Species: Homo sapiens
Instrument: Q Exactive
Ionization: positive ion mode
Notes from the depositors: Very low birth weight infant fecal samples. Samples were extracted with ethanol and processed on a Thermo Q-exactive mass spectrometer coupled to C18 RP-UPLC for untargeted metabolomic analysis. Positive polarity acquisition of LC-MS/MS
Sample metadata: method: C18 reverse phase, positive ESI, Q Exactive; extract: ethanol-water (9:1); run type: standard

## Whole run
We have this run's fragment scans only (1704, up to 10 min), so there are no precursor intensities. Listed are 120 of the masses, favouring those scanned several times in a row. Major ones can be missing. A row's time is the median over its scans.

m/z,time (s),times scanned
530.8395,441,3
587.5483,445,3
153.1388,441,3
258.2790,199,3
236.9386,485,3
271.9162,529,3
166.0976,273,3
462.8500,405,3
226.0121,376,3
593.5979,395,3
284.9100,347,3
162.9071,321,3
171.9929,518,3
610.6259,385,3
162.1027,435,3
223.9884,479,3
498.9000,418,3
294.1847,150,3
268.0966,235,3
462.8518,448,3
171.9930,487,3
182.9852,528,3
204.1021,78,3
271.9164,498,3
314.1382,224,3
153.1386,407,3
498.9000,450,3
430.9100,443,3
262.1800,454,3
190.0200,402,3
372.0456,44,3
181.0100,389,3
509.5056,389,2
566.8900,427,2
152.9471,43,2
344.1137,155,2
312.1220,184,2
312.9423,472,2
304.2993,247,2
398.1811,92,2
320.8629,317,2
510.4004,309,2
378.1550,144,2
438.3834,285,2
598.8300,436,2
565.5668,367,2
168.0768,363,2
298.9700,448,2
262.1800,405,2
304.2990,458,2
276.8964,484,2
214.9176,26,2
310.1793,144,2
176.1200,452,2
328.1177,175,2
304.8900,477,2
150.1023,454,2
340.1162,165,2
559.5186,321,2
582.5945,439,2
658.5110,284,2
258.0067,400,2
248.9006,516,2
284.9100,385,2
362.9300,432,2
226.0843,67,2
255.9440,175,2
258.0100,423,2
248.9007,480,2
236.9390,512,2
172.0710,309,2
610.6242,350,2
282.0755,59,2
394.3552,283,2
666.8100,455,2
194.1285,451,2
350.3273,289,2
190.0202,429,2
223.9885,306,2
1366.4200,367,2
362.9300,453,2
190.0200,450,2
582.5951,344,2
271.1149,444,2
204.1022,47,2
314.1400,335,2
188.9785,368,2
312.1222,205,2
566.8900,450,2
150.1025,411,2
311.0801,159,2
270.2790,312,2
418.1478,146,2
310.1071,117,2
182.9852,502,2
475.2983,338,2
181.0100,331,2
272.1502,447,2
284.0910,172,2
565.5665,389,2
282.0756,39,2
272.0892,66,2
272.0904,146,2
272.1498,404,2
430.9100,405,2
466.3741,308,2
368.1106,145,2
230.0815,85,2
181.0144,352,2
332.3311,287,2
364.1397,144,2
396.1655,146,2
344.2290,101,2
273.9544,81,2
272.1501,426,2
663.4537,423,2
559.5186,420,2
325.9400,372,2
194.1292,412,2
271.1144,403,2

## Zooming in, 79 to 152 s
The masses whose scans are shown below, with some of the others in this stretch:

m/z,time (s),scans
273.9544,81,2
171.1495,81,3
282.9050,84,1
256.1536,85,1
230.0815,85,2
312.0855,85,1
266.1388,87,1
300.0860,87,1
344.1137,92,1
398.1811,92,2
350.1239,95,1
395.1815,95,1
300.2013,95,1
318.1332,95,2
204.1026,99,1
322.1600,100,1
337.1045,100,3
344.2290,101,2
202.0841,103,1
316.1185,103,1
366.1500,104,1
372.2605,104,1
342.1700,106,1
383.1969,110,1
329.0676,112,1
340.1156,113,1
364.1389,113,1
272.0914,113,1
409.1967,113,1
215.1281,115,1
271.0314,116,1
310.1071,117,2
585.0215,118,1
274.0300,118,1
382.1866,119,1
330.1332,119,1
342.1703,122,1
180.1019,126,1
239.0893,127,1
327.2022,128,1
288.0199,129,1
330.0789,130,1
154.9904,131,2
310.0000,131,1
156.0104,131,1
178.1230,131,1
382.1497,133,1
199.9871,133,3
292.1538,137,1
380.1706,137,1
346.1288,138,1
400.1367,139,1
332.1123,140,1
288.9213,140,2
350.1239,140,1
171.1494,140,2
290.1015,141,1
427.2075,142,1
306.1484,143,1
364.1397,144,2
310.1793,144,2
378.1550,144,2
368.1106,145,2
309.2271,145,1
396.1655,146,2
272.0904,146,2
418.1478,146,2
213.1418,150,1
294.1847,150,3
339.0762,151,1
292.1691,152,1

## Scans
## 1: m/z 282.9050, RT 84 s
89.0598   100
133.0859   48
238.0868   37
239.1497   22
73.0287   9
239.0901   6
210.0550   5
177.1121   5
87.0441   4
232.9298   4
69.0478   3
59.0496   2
Fragments with one fitting formula: 73.0287 C3H5O2+. No confident formula. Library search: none.

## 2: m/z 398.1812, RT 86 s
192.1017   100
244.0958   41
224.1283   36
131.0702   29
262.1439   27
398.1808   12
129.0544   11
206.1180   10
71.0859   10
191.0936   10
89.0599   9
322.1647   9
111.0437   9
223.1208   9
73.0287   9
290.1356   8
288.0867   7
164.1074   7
Ion formula probably C19H28NO8+. Confidence 0.75.
Peaks:
  m/z 71.0859 C5H11+
  m/z 73.0287 C3H5O2+
  m/z 89.0599 C4H9O2+
  m/z 111.0437 C6H7O2+
  m/z 129.0544 C6H9O3+
  m/z 131.0702 C6H11O3+
  m/z 164.1074 C10H14NO+
  m/z 192.1017 C11H14NO2+
  m/z 206.1180 C12H16NO2+
  m/z 224.1283 C12H18NO3+
  m/z 244.0958 C11H16O6+•
  m/z 262.1439 C15H20NO3+
  m/z 322.1647 C17H24NO5+ (loss of C2H4O3)
  m/z 398.1808 precursor

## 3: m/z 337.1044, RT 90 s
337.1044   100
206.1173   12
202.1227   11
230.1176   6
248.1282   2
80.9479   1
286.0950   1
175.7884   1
Ion formula C18H18NaO5+; adduct and structure open. This ion alone may not settle the call.

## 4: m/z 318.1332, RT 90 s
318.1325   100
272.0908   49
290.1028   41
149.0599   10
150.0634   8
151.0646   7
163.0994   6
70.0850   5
Likely formula C17H19NO5 ([M+H]+, ion C17H20NO5+). A better scan would help confirm this. Confidence 0.81.
Peaks:
  m/z 149.0599 C9H9O2+
  m/z 163.0994 C10H13NO+•
  m/z 272.0908 C15H14NO4+ (loss of C2H6O)
  m/z 290.1028 C15H16NO5+ (loss of C2H4)
  m/z 318.1325 precursor

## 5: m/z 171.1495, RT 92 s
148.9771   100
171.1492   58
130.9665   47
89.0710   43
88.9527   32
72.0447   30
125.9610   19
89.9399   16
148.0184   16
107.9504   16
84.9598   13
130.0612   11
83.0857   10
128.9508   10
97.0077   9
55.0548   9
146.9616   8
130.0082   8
Ion formula probably C9H19N2O+. Some main peaks are unassigned, so the spectrum may be mixed.

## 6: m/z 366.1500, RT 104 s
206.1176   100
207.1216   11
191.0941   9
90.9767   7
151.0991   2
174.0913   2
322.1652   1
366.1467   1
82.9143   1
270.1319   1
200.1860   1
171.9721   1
Tentative formulas, best first: C13H24N3O9+ 0.09. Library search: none.

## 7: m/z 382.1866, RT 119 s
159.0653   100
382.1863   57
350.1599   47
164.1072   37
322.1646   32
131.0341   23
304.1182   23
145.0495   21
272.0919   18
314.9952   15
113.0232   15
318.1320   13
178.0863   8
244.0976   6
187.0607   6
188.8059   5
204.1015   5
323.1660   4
Neutral losses: CH4O to 350.1599, C2H4O2 to 322.1646. Fragments with one fitting formula: 113.0232 C5H5O3+. No confident formula. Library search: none.

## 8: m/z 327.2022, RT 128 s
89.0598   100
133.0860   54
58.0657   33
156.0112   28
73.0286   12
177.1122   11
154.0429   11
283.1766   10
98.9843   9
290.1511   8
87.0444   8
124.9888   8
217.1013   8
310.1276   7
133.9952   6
Tentatively heptaethylene glycol, OCCOCCOCCOCCOCCOCCOCCO (C14H30O8, [M+H]+). A better scan would help confirm this. Confidence 0.53.
Peaks:
  m/z 73.0286 C3H5O2+
  m/z 87.0444 C4H7O2+
  m/z 89.0598 C4H9O2+
  m/z 133.0860 C6H13O3+
  m/z 177.1122 C8H17O4+
  m/z 283.1766 C12H27O7+ (loss of C2H4O)
Structure candidates for C14H30O8 [M+H]+, most likely first:
  heptaethylene glycol, OCCOCCOCCOCCOCCOCCOCCO: 53%
  COCCOCOCCOCCOCCOCOCCOC: 3%
  something else: 44%

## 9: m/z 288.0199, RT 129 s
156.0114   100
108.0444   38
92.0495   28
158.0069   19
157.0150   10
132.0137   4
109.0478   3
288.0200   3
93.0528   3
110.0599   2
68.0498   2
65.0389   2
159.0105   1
Tentatively Cc1onc(NS(=O)(=O)c2ccc(N)cc2)c1Cl (C10H10ClN3O3S, [M+H]+). Confidence 0.67.
Peaks:
  m/z 92.0495 C6H6N+
  m/z 108.0444 C6H6NO+
  m/z 156.0114 C6H6NO2S+
  m/z 288.0200 precursor
Structure candidates for C10H10ClN3O3S [M+H]+, most likely first:
  Cc1onc(NS(=O)(=O)c2ccc(N)cc2)c1Cl: 67%
  something else: 33%

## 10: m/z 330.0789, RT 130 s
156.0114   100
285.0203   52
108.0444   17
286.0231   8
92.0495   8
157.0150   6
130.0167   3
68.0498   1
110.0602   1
Neutral losses: C2H7N to 285.0203. Tentative formulas, best first: C17H16NO4S+ 0.56. If right, neutral C17H15NO4S, [M+H]+. Assuming C17H16NO4S+: peaks explained: 285.0203 C15H9O4S+, 156.0114 C6H6NO2S+, 108.0444 C6H6NO+, 92.0495 C6H6N+. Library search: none.

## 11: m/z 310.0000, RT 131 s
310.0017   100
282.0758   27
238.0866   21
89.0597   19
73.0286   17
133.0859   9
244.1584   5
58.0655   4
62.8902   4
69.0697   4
Appears at about the same time as scan 9, and together they fit one molecule, C10H10ClN3O3S, as [M+H]+ there and [M+Na]+ here. So this ion is probably C10H10ClN3NaO3S+.

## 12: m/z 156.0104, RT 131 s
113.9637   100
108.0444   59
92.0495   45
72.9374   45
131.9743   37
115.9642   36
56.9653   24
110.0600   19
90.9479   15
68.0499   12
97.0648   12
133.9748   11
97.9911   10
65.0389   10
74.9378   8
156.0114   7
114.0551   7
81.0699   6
Likely formula C6H5NO2S ([M+H]+, ion C6H6NO2S+). Confidence 0.82.
Peaks:
  m/z 65.0389 C5H5+ (loss of CHNO2S)
  m/z 68.0499 C4H6N+ (loss of C2O2S)
  m/z 92.0495 C6H6N+ (loss of O2S)
  m/z 108.0444 C6H6NO+ (loss of OS)
  m/z 113.9637 C3NO2S+ (loss of C3H6)
  m/z 156.0114 precursor

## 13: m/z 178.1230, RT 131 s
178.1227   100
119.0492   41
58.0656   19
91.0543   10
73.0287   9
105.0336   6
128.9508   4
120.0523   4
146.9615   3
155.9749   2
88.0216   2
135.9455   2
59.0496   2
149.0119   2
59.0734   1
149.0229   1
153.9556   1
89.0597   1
Likely formula C11H16NO ([M]+, ion C11H16NO+). Confidence 0.84.
Peaks:
  m/z 58.0656 C3H8N+
  m/z 59.0496 C3H7O+
  m/z 91.0543 C7H7+ (loss of C4H9NO)
  m/z 105.0336 C7H5O+ (loss of C4H11N)
  m/z 119.0492 C8H7O+ (loss of C3H9N)
  m/z 178.1227 precursor
Structure candidates for C11H16NO [M]+, most likely first:
  trimethyl(phenacyl)azanium, C[N+](C)(C)CC(=O)c1ccccc1: 53%
  something else: 47%

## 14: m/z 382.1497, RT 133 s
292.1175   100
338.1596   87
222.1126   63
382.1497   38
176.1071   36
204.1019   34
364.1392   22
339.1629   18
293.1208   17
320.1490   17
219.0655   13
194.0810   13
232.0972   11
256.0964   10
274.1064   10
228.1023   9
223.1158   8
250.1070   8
Likely formula C18H23NO8 ([M+H]+, ion C18H24NO8+). Confidence 0.87.
Peaks:
  m/z 176.1071 C11H14NO+
  m/z 194.0810 C10H12NO3+
  m/z 204.1019 C12H14NO2+
  m/z 219.0655 C12H11O4+
  m/z 222.1126 C12H16NO3+
  m/z 228.1023 C14H14NO2+
  m/z 232.0972 C13H14NO3+
  m/z 250.1070 C13H16NO4+
  m/z 256.0964 C15H14NO3+
  m/z 274.1064 C15H16NO4+
  m/z 292.1175 C15H18NO5+ (loss of C3H6O3)
  m/z 320.1490 C17H22NO5+ (loss of CH2O3)
  m/z 338.1596 C17H24NO6+ (loss of CO2)
  m/z 364.1392 C18H22NO7+ (loss of H2O)
  m/z 382.1497 precursor

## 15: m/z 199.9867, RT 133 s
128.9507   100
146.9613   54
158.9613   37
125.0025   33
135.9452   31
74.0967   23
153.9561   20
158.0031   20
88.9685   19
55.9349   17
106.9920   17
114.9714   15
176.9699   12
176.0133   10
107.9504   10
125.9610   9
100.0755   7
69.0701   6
Likely inorganic or metal-containing ion. Confidence 0.80.

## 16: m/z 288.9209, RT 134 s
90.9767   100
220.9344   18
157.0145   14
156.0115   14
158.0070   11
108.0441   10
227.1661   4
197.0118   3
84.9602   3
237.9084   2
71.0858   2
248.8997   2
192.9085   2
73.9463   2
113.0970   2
Likely inorganic or metal-containing ion. A better scan would help confirm this. Confidence 0.69.

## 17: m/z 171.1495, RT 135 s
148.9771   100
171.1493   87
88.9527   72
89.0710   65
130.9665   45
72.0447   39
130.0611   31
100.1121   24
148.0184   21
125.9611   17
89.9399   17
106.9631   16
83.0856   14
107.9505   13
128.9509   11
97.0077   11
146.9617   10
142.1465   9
Likely formula C9H18N2O ([M+H]+, ion C9H19N2O+). Some main peaks are unassigned, so the spectrum may be mixed.

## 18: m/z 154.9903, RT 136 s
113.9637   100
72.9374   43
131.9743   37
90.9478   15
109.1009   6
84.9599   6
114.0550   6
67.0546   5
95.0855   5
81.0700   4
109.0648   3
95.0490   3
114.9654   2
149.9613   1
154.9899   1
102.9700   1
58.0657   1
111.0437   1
Likely inorganic or metal-containing ion. Confidence 0.80.

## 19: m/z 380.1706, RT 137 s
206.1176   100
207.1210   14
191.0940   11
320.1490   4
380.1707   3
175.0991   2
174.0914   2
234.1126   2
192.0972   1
Likely formula C19H25NO7 ([M+H]+, ion C19H26NO7+). Confidence 0.77.
Peaks:
  m/z 191.0940 C11H13NO2+•
  m/z 206.1176 C12H16NO2+
  m/z 320.1490 C17H22NO5+ (loss of C2H4O2)
  m/z 380.1707 precursor

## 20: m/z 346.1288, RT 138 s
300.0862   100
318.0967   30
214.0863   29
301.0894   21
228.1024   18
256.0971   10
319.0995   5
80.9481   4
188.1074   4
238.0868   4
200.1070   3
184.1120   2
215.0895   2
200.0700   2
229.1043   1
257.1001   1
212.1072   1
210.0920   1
Likely formula C18H19NO6 ([M+H]+, ion C18H20NO6+). A better scan would help confirm this. Confidence 0.89.
Peaks:
  m/z 214.0863 C13H12NO2+
  m/z 228.1024 C14H14NO2+
  m/z 256.0971 C15H14NO3+ (loss of C3H6O3)
  m/z 300.0862 C16H14NO5+ (loss of C2H6O)
  m/z 318.0967 C16H16NO6+ (loss of C2H4)

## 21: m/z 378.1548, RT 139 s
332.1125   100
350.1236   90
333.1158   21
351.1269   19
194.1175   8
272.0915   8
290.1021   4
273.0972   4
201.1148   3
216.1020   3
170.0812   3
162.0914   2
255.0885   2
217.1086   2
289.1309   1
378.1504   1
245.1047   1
Ion formula probably C19H24NO7+. Confidence 0.75.
Peaks:
  m/z 194.1175 C11H16NO2+
  m/z 272.0915 C15H14NO4+
  m/z 290.1021 C15H16NO5+ (loss of C4H8O2)
  m/z 332.1125 C17H18NO6+ (loss of C2H6O)
  m/z 350.1236 C17H20NO7+ (loss of C2H4)
  m/z 378.1504 precursor

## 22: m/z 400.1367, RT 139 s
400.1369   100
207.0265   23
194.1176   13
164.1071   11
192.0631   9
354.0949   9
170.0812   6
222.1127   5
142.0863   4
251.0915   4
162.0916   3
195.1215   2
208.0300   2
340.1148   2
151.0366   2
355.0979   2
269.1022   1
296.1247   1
Ion formula probably C19H23NNaO7+. This ion alone may not settle the call. Confidence 0.74.
Peaks:
  m/z 142.0863 C7H12NO2+
  m/z 151.0366 C6H8NaO3+
  m/z 162.0916 C10H12NO+
  m/z 164.1071 C10H14NO+
  m/z 170.0812 C8H12NO3+
  m/z 192.0631 C8H11NNaO3+
  m/z 194.1176 C11H16NO2+
  m/z 207.0265 C8H8NaO5+
  m/z 222.1127 C12H16NO3+
  m/z 251.0915 C13H15O5+
  m/z 269.1022 C13H17O6+
  m/z 296.1247 C16H19NNaO3+
  m/z 340.1148 C17H19NNaO5+ (loss of C2H4O2)
  m/z 354.0949 C17H17NNaO6+ (loss of C2H6O)
  m/z 400.1369 precursor

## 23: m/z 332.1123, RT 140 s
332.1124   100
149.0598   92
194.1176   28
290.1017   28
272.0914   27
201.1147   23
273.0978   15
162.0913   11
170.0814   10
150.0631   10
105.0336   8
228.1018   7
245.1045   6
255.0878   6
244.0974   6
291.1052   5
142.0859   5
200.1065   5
Ion formula probably C17H18NO6+. A better scan would help confirm this. Confidence 0.76.
Peaks:
  m/z 105.0336 C7H5O+
  m/z 142.0859 C7H12NO2+
  m/z 149.0598 C9H9O2+
  m/z 162.0913 C10H12NO+
  m/z 170.0814 C8H12NO3+
  m/z 200.1065 C13H14NO+
  m/z 201.1147 C13H15NO+•
  m/z 228.1018 C14H14NO2+
  m/z 244.0974 C14H14NO3+ (loss of C3H4O3)
  m/z 255.0878 C12H15O6+ (loss of C5H3N)
  m/z 272.0914 C15H14NO4+ (loss of C2H4O2)
  m/z 273.0978 C15H15NO4+•
  m/z 290.1017 C15H16NO5+ (loss of C2H2O)
  m/z 332.1124 precursor

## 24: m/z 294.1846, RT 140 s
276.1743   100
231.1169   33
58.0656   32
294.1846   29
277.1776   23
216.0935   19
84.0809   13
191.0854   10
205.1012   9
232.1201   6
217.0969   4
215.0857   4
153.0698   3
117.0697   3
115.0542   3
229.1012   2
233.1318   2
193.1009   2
[M+H]+ of C20H23NO, probably E-10-Hydroxyamitriptyline, CN(C)CCC=C1c2ccccc2CC(O)c2ccccc21. Confidence 0.73.
Peaks:
  m/z 58.0656 C3H8N+ dimethyliminium
  m/z 84.0809 C5H10N+
  m/z 191.0854 C15H11+
  m/z 205.1012 C16H13+ (loss of C4H11NO)
  m/z 216.0935 C17H12+•
  m/z 231.1169 C18H15+
  m/z 276.1743 C20H22N+ (loss of H2O)
  m/z 294.1846 precursor
Structure candidates for C20H23NO [M+H]+, most likely first:
  E-10-Hydroxyamitriptyline, CN(C)CCC=C1c2ccccc2CC(O)c2ccccc21: 73%
  CN(C)CCCC1(O)c2ccccc2C=Cc2ccccc21: 5%
  something else: 22%

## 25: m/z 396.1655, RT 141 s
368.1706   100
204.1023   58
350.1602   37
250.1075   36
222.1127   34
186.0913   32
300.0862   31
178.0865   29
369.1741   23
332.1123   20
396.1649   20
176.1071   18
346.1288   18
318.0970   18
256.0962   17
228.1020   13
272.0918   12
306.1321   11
Likely formula C19H25NO8 ([M+H]+, ion C19H26NO8+). Confidence 0.89.
Peaks:
  m/z 176.1071 C11H14NO+
  m/z 178.0865 C10H12NO2+
  m/z 186.0913 C12H12NO+
  m/z 204.1023 C12H14NO2+
  m/z 222.1127 C12H16NO3+
  m/z 228.1020 C14H14NO2+
  m/z 250.1075 C13H16NO4+
  m/z 256.0962 C12H16O6+•
  m/z 300.0862 C16H14NO5+
  m/z 306.1321 C16H20NO5+ (loss of C3H6O3)
  m/z 318.0970 C16H16NO6+
  m/z 332.1123 C17H18NO6+
  m/z 346.1288 C18H20NO6+
  m/z 350.1602 C18H24NO6+ (loss of CH2O2)
  m/z 368.1706 C18H26NO7+ (loss of CO)
  m/z 396.1649 precursor

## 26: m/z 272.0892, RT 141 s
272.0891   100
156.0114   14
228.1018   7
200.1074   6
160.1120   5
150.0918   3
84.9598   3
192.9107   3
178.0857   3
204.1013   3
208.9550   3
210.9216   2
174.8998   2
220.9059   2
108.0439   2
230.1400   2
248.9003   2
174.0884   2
Likely formula C13H15NO4 ([M+Na]+, ion C13H15NNaO4+).

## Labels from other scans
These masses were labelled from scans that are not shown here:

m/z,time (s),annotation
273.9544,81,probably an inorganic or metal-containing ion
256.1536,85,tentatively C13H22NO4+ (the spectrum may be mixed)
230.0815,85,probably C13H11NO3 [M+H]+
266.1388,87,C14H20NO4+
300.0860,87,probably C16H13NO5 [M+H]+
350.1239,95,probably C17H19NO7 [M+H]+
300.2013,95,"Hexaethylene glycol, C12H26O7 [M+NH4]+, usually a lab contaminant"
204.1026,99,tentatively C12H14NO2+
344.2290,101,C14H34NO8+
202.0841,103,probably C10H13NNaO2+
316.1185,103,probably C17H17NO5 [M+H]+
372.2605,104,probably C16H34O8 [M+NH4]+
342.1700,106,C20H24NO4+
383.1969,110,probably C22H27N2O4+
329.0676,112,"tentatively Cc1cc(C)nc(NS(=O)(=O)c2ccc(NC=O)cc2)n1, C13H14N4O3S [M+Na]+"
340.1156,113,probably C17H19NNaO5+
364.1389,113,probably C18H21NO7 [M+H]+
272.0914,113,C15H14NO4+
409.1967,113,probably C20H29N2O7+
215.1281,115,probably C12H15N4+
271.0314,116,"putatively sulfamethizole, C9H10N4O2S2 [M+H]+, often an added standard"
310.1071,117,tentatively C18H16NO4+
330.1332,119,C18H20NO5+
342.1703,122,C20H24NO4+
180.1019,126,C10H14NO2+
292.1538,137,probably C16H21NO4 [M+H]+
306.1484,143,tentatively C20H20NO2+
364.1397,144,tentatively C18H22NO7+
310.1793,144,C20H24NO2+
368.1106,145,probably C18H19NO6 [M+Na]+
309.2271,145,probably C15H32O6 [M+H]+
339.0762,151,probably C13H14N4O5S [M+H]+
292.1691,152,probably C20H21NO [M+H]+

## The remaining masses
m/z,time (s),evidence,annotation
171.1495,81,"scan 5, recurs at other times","tentatively C9H19N2O+ (the spectrum may be mixed) (perhaps background, or a peak's tail)"
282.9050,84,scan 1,no label
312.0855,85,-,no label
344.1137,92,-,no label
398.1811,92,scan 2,tentatively C19H28NO8+
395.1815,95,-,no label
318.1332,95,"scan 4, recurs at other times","probably C17H19NO5 [M+H]+ (perhaps background, or a peak's tail)"
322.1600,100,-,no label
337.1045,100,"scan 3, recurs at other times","probably C18H18NaO5+ (perhaps background, or a peak's tail)"
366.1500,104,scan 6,no label
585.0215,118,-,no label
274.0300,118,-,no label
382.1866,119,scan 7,no label
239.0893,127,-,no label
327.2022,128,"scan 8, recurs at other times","tentatively heptaethylene glycol, C14H30O8 [M+H]+, usually a lab contaminant (perhaps background, or a peak's tail)"
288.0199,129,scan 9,"tentatively Cc1onc(NS(=O)(=O)c2ccc(N)cc2)c1Cl, C10H10ClN3O3S [M+H]+, often an added standard"
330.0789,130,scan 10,no label
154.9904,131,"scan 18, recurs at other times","probably an inorganic or metal-containing ion (perhaps background, or a peak's tail)"
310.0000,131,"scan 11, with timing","probably [M+Na]+ of the molecule that gives 288.0199 (tentatively Cc1onc(NS(=O)(=O)c2ccc(N)cc2)c1Cl), often an added standard"
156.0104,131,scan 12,probably C6H5NO2S [M+H]+
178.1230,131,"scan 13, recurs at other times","probably C11H16NO [M]+ (perhaps background, or a peak's tail)"
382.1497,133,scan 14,probably C18H23NO8 [M+H]+
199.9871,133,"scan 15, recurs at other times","probably an inorganic or metal-containing ion (perhaps background, or a peak's tail)"
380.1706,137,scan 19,probably C19H25NO7 [M+H]+
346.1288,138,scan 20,probably C18H19NO6 [M+H]+
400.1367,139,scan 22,tentatively C19H23NNaO7+
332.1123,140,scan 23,tentatively C17H18NO6+
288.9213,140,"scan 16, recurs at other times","probably an inorganic or metal-containing ion (perhaps background, or a peak's tail)"
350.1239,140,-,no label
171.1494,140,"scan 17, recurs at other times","probably C9H18N2O [M+H]+ (the spectrum may be mixed) (perhaps background, or a peak's tail)"
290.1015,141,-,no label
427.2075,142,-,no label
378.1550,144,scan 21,tentatively C19H24NO7+
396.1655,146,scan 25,probably C19H25NO8 [M+H]+
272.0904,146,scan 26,probably C13H15NO4 [M+Na]+
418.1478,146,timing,probably [M+Na]+ of the molecule that gives 396.1655 (C19H25NO8)
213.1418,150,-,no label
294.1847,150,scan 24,"likely E-10-Hydroxyamitriptyline, C20H23NO [M+H]+"

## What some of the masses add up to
- At 129 s, 2 masses probably come from one molecule, tentatively Cc1onc(NS(=O)(=O)c2ccc(N)cc2)c1Cl (C10H10ClN3O3S), often an added standard: 288.0199 [M+H]+ and 310.0000 [M+Na]+.
- At 146 s, 2 masses probably come from one molecule, C19H25NO8: 396.1655 [M+H]+ and 418.1478 [M+Na]+.